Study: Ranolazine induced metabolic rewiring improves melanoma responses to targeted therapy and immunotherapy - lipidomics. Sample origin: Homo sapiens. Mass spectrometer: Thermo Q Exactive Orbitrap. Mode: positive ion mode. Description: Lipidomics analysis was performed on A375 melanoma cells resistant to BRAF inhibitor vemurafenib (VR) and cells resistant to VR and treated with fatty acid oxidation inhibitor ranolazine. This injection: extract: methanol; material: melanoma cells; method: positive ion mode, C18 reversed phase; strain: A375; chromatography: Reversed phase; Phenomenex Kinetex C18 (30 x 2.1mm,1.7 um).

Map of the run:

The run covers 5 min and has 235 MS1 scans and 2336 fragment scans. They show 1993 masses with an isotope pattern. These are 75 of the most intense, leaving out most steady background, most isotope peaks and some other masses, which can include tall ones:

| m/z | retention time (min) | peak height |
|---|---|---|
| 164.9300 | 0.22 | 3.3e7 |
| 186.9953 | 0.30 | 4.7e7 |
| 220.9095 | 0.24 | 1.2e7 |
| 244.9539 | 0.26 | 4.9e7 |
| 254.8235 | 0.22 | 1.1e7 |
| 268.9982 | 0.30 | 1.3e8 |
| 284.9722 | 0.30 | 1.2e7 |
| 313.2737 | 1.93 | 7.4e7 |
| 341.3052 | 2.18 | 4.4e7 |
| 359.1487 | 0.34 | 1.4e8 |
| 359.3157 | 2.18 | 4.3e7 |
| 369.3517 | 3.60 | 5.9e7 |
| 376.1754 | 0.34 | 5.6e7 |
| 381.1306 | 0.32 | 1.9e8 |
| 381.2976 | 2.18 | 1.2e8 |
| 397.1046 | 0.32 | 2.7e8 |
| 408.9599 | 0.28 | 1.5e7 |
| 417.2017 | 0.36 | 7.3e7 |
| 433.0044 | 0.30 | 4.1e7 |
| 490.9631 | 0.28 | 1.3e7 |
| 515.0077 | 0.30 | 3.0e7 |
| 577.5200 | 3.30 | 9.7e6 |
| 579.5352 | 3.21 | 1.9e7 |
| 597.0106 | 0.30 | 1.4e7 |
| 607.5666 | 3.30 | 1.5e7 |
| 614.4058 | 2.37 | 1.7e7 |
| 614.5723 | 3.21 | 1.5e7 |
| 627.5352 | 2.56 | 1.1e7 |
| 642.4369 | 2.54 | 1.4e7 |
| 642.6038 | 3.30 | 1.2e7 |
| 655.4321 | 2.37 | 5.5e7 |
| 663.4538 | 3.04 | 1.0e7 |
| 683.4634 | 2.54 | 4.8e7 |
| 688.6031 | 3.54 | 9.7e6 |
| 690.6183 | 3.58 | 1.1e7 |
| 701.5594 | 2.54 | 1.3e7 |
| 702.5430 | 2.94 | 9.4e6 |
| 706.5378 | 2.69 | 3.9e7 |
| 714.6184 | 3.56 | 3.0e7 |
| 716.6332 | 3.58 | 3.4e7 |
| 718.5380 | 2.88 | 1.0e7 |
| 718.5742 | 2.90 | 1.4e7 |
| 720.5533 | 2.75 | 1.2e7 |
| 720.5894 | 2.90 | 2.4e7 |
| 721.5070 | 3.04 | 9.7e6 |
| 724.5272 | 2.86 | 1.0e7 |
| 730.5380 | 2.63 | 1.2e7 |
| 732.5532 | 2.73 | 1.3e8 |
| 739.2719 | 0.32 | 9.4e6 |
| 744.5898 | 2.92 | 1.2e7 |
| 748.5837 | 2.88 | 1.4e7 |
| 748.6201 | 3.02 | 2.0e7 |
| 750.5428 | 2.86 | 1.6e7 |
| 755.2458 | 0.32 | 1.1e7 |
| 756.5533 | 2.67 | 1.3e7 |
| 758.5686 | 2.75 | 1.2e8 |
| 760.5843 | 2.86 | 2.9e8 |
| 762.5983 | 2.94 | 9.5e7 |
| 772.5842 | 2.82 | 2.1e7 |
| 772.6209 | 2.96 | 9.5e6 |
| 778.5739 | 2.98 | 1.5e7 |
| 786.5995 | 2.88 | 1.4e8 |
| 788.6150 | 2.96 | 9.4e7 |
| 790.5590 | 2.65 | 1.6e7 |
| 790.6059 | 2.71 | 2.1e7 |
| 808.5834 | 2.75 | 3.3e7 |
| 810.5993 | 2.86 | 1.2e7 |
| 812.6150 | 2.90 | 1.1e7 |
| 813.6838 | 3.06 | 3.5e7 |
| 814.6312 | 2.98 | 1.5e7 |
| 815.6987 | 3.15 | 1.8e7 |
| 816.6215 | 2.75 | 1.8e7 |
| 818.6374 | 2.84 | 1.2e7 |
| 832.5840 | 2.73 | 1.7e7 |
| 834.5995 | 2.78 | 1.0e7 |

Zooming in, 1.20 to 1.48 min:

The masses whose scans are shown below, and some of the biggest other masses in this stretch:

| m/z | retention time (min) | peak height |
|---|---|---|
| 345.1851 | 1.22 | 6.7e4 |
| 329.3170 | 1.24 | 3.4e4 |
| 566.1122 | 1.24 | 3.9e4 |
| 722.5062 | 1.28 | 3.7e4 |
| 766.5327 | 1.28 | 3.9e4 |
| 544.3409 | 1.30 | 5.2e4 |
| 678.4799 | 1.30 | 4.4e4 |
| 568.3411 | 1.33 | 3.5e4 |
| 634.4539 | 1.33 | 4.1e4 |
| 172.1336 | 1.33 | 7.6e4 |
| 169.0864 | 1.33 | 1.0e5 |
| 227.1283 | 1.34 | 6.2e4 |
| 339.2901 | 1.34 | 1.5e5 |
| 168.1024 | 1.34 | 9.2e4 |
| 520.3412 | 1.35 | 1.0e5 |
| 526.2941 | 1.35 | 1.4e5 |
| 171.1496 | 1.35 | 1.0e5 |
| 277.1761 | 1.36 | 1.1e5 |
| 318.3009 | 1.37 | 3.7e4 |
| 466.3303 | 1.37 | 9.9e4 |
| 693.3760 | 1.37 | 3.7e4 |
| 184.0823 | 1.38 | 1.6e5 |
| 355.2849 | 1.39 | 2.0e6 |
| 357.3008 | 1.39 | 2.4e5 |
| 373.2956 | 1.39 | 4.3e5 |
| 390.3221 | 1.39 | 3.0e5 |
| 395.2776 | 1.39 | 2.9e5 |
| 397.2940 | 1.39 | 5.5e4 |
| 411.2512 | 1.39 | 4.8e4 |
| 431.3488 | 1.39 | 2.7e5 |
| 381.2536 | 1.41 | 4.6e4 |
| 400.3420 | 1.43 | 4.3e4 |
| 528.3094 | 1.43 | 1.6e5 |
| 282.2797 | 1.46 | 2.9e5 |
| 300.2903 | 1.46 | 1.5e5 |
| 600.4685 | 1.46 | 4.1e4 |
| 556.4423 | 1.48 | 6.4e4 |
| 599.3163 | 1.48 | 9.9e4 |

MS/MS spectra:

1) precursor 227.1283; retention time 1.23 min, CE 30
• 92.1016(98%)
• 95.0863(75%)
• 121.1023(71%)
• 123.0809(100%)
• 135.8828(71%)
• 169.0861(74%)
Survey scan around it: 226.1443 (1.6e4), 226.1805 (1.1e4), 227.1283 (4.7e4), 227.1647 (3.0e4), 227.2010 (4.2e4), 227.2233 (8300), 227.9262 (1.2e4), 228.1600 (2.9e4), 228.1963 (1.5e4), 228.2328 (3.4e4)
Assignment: Ion C12H19O4+, likely [M+H]+ of C12H18O4; structure open. Estimated probability 0.71. The spectrum may be mixed.
Assigned peaks:
  95.0863: C7H11+ (C5H8O4 lost)
  121.1023: C9H13+ (C3H6O4 lost)
  123.0809: C8H11O+ (C4H8O3 lost)
  169.0861: C9H13O3+ (C3H6O lost)
Chance of each structure for C12H18O4 [M+H]+:
  bis(prop-2-enyl) hexanedioate, C=CCOC(=O)CCCCC(=O)OCC=C (0.12)
  other (0.88)

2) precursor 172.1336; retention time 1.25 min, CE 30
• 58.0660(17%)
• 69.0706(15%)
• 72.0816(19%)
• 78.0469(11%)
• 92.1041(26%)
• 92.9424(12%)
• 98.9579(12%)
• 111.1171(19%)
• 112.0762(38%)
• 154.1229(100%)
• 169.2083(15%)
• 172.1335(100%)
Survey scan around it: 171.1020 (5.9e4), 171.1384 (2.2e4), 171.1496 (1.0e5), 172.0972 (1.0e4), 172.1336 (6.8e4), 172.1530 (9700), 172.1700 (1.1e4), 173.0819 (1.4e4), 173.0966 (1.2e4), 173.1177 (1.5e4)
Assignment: Composition C9H18NO2+; not identified further. Estimated probability 0.99.
Assigned peaks:
  58.0660: C3H8N+ (C6H10O2 lost)
  69.0706: C5H9+ (C4H9NO2 lost)
  72.0816: C4H10N+ (C5H8O2 lost)
  78.0469: C6H6+•
  111.1171: C8H15+ (CH3NO2 lost)
  112.0762: C6H10NO+ (C3H8O lost)
  154.1229: C9H16NO+ (H2O lost)
  172.1335: C9H18NO2+ precursor

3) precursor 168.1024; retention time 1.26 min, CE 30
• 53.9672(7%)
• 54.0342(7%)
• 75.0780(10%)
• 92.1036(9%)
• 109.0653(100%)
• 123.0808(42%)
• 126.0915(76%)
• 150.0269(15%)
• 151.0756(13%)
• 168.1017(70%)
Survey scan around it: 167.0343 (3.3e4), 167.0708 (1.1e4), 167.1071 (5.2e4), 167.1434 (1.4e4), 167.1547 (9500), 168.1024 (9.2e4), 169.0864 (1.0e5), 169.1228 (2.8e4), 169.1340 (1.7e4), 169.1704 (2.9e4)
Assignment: Ion C9H14NO2+, likely [M+H]+ of C9H13NO2; structure open. Estimated probability 0.76.
Assigned peaks:
  54.0342: C3H4N+ (C6H10O2 lost)
  109.0653: C7H9O+ (C2H5NO lost)
  123.0808: C8H11O+ (CH3NO lost)
  126.0915: C7H12NO+ (C2H2O lost)
  151.0756: C9H11O2+ (NH3 lost)
  168.1017: C9H14NO2+ precursor
Chance of each structure:
  Azaspirodecanedione, O=C1CC2(CCCC2)CC(=O)N1 as [M+H]+ (0.48)
  p-Tolyl acetate, CC(=O)Oc1ccc(C)cc1 as [M+NH4]+ (0.12)
  o-Tolyl acetate, CC(=O)Oc1ccccc1C as [M+NH4]+ (0.04)
  other (0.36)

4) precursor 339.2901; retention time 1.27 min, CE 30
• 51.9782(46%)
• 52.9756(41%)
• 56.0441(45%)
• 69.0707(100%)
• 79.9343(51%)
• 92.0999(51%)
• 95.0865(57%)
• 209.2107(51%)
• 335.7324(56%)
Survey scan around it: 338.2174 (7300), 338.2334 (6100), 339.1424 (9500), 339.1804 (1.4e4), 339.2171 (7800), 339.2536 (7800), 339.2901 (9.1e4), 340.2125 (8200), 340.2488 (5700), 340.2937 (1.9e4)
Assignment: Ion formula probably C21H39O3+. Much of the strong signal is not assigned to this ion.

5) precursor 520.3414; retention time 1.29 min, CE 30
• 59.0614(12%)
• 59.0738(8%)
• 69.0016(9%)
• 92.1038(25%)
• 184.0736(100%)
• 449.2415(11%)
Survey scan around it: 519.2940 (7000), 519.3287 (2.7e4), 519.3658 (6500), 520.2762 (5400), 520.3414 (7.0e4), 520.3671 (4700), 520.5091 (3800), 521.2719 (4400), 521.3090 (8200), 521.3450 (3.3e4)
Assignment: Tentatively the lipid LPC 18:2 (C26H50NO7P, [M+H]+). This scan alone may not settle the call. Estimated probability 0.67.
Assigned peaks:
  184.0736: C5H15NO4P+

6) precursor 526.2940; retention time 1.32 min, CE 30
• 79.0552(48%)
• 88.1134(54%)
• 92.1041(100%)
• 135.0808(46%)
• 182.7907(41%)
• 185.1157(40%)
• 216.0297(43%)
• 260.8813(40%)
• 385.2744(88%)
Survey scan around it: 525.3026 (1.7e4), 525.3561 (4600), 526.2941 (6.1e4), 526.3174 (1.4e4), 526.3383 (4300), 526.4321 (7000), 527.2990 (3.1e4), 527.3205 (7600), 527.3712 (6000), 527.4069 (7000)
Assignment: Fragments are those of a lysophosphatidylethanolamine. Mass fits LPE 22:6, C27H44NO7P, as [M+H]+.
Assigned peaks:
  79.0552: C6H7+
  88.1134: C5H14N+
  135.0808: C9H11O+
  216.0297: C11H6NO4+

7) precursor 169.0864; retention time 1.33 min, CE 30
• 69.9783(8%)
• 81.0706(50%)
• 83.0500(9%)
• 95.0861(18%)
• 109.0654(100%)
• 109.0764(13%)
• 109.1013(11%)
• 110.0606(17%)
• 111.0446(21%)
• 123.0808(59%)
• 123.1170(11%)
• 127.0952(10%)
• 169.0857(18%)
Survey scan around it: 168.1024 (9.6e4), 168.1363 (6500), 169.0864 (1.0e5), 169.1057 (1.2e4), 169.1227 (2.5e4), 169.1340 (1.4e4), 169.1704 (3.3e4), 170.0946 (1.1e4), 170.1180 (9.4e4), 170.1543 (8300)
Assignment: Ion C9H13O3+, likely [M+H]+ of C9H12O3; structure open. Estimated probability 0.91.
Assigned peaks:
  81.0706: C6H9+ (C3H4O3 lost)
  83.0500: C5H7O+ (C4H6O2 lost)
  95.0861: C7H11+ (C2H2O3 lost)
  109.0654: C7H9O+ (C2H4O2 lost)
  111.0446: C6H7O2+ (C3H6O lost)
  123.0808: C8H11O+ (CH2O2 lost)
  169.0857: C9H13O3+ precursor
Chance of each structure for C9H12O3 [M+H]+:
  3-methyl-2-(3-oxobutyl)-2H-furan-5-one, CC(=O)CCC1OC(=O)C=C1C (0.40)
  3,5-dimethyl-5-(2-oxopropyl)furan-2-one, CC(=O)CC1(C)C=C(C)C(=O)O1 (0.10)
  CC(=O)CCC1=C(C)COC1=O (in silico) (0.05)
  other (0.45)

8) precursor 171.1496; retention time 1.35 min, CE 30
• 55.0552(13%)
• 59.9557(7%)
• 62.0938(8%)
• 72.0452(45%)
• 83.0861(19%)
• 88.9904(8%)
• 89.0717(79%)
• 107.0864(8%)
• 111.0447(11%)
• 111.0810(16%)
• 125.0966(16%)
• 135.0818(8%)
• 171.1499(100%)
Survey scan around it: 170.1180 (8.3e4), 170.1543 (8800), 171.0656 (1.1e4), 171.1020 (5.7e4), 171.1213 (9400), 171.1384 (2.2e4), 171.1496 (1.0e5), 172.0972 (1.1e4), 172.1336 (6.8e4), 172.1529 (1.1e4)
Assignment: Tentatively 3-Cyclohexyl-1,1-dimethylurea, CN(C)C(=O)NC1CCCCC1 (C9H18N2O, [M+H]+). Estimated probability 0.63. The spectrum may be mixed.
Assigned peaks:
  55.0552: C4H7+ (C5H12N2O lost)
  72.0452: C3H6NO+ (C6H13N lost)
  83.0861: C6H11+ (C3H8N2O lost)
  89.0717: C3H9N2O+ (C6H10 lost)
  107.0864: C8H11+
  111.0810: C7H11O+ (C2H8N2 lost)
  125.0966: C8H13O+ (CH6N2 lost)
  171.1499: C9H19N2O+ precursor
Chance of each structure for C9H18N2O [M+H]+:
  3-Cyclohexyl-1,1-dimethylurea, CN(C)C(=O)NC1CCCCC1 (0.63)
  other (0.37)

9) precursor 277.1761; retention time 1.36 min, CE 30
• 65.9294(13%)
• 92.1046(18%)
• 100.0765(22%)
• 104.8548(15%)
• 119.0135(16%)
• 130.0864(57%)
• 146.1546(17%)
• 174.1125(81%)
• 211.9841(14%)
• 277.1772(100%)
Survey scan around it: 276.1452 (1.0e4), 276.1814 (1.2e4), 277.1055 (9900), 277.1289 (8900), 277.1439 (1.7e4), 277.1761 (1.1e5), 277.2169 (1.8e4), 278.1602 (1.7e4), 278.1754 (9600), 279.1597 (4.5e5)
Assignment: Ion formula probably C12H25N2O5+. This scan alone may not settle the call. Estimated probability 0.81.
Assigned peaks:
  100.0765: C5H10NO+ (C7H15NO4 lost)
  130.0864: C6H12NO2+ (C6H13NO3 lost)
  146.1546: C8H20NO+ (C4H5NO4 lost)
  174.1125: C8H16NO3+ (C4H9NO2 lost)
  277.1772: C12H25N2O5+ precursor

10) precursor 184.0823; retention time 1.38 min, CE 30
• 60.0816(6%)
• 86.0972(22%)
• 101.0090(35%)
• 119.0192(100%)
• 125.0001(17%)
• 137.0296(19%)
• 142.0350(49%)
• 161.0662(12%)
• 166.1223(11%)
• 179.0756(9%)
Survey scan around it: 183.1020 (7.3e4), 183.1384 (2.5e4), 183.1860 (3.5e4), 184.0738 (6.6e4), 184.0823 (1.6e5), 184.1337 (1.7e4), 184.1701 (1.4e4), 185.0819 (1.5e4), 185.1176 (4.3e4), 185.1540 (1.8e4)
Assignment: Neutral losses: C3H6 to 142.0350. Formula: undetermined. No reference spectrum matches.

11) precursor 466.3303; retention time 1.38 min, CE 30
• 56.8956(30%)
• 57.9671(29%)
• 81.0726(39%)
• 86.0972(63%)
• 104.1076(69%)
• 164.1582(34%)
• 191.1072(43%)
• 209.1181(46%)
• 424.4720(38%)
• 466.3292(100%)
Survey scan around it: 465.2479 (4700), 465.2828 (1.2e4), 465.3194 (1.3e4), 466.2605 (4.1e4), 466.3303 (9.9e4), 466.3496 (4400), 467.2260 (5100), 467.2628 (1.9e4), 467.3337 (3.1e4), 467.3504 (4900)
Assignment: Tentatively the lipid LPC O-15:1 (C23H48NO6P, [M+H]+). This scan alone may not settle the call. Estimated probability 0.63.
Assigned peaks:
  86.0972: C5H12N+
  104.1076: C5H14NO+
  191.1072: C12H15O2+
  209.1181: C12H17O3+
  466.3292: C23H49NO6P+ precursor

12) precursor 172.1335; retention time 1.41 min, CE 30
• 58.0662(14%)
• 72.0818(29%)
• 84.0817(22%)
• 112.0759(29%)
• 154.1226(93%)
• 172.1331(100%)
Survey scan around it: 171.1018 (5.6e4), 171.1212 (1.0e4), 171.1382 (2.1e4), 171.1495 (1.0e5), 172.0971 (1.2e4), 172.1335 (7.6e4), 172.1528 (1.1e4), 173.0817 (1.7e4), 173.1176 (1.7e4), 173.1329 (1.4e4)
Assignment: Ion C9H18NO2+, likely [M+H]+ of C9H17NO2; structure open. Estimated probability 0.76.
Assigned peaks:
  58.0662: C3H8N+ (C6H10O2 lost)
  72.0818: C4H10N+ (C5H8O2 lost)
  84.0817: C5H10N+ (C4H8O2 lost)
  112.0759: C6H10NO+ (C3H8O lost)
  154.1226: C9H16NO+ (H2O lost)
  172.1331: C9H18NO2+ precursor

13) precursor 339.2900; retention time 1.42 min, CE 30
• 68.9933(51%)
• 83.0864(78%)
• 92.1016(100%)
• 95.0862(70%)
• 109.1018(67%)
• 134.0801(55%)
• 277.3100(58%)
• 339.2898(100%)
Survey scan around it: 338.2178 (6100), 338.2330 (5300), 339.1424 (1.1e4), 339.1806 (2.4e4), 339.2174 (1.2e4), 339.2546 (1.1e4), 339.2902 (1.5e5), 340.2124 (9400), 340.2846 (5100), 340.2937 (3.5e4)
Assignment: Composition C21H39O3+; not identified further. This scan alone may not settle the call.

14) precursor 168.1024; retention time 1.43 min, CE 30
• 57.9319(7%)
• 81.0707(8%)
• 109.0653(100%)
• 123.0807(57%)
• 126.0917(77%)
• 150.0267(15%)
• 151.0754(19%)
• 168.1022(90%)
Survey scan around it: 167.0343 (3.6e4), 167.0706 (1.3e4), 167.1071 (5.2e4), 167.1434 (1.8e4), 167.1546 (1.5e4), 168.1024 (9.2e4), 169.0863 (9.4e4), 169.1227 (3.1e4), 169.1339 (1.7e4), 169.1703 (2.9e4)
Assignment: Ion C9H14NO2+, likely [M+H]+ of C9H13NO2; structure open. Estimated probability 0.76.
Assigned peaks:
  81.0707: C6H9+ (C3H5NO2 lost)
  109.0653: C7H9O+ (C2H5NO lost)
  123.0807: C8H11O+ (CH3NO lost)
  126.0917: C7H12NO+ (C2H2O lost)
  151.0754: C9H11O2+ (NH3 lost)
  168.1022: C9H14NO2+ precursor
Chance of each structure:
  Azaspirodecanedione, O=C1CC2(CCCC2)CC(=O)N1 as [M+H]+ (0.48)
  p-Tolyl acetate, CC(=O)Oc1ccc(C)cc1 as [M+NH4]+ (0.12)
  o-Tolyl acetate, CC(=O)Oc1ccccc1C as [M+NH4]+ (0.04)
  other (0.36)

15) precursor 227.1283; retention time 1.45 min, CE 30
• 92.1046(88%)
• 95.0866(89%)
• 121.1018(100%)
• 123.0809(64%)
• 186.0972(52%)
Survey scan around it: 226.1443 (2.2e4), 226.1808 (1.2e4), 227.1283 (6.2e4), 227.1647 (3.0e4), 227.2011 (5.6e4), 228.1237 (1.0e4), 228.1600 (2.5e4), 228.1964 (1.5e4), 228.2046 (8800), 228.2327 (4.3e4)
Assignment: Ion formula probably C12H19O4+. Estimated probability 0.66. The spectrum may be mixed.
Assigned peaks:
  95.0866: C7H11+ (C5H8O4 lost)
  121.1018: C9H13+ (C3H6O4 lost)
  123.0809: C8H11O+ (C4H8O3 lost)

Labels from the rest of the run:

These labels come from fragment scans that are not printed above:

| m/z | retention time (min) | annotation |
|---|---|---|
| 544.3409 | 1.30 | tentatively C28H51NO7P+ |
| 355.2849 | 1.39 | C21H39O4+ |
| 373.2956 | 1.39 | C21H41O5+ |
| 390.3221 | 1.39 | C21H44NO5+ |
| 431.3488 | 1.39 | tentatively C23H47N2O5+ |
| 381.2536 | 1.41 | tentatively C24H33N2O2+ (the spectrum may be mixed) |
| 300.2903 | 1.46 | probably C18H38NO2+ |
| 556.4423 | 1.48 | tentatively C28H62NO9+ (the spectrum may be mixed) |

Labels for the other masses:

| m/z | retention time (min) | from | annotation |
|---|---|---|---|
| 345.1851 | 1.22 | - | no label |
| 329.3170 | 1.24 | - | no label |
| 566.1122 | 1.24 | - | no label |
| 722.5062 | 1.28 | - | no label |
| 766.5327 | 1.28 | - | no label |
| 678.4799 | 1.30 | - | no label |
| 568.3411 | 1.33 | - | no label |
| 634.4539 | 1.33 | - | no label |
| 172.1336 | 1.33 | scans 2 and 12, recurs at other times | probably C9H17NO2 [M+H]+ (perhaps background, or a peak's tail) |
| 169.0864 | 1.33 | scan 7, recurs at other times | probably C9H12O3 [M+H]+ (perhaps background, or a peak's tail) |
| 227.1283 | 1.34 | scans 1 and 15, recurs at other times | probably C12H18O4 [M+H]+ (the spectrum may be mixed) (perhaps background, or a peak's tail) |
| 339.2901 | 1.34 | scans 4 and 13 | tentatively C21H39O3+ (the spectrum may be mixed) |
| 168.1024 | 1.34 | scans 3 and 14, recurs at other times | probably C9H13NO2 [M+H]+ (perhaps background, or a peak's tail) |
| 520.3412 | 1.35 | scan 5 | tentatively LPC 18:2, C26H50NO7P [M+H]+ |
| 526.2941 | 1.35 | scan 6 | LPE 22:6, C27H44NO7P [M+H]+ |
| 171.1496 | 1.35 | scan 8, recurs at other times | tentatively 3-Cyclohexyl-1,1-dimethylurea, C9H18N2O [M+H]+ (the spectrum may be mixed) (perhaps background, or a peak's tail) |
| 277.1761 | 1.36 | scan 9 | tentatively C12H25N2O5+ |
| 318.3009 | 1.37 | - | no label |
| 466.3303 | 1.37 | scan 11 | tentatively LPC O-15:1, C23H48NO6P [M+H]+ |
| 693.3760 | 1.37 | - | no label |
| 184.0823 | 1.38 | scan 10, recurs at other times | no label (perhaps background, or a peak's tail) |
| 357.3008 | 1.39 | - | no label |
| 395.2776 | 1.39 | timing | probably [M+Na]+ of the molecule that gives 373.2956 (C21H40O5) |
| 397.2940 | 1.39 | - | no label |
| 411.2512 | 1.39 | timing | probably [M+K]+ of the molecule that gives 373.2956 (C21H40O5) |
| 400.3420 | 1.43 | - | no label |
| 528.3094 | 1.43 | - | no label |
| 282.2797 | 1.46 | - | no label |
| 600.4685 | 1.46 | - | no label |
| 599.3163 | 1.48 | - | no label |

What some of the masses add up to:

- At 1.39 min, 3 masses probably come from one molecule, C21H40O5: 373.2956 [M+H]+, 395.2776 [M+Na]+ and 411.2512 [M+K]+.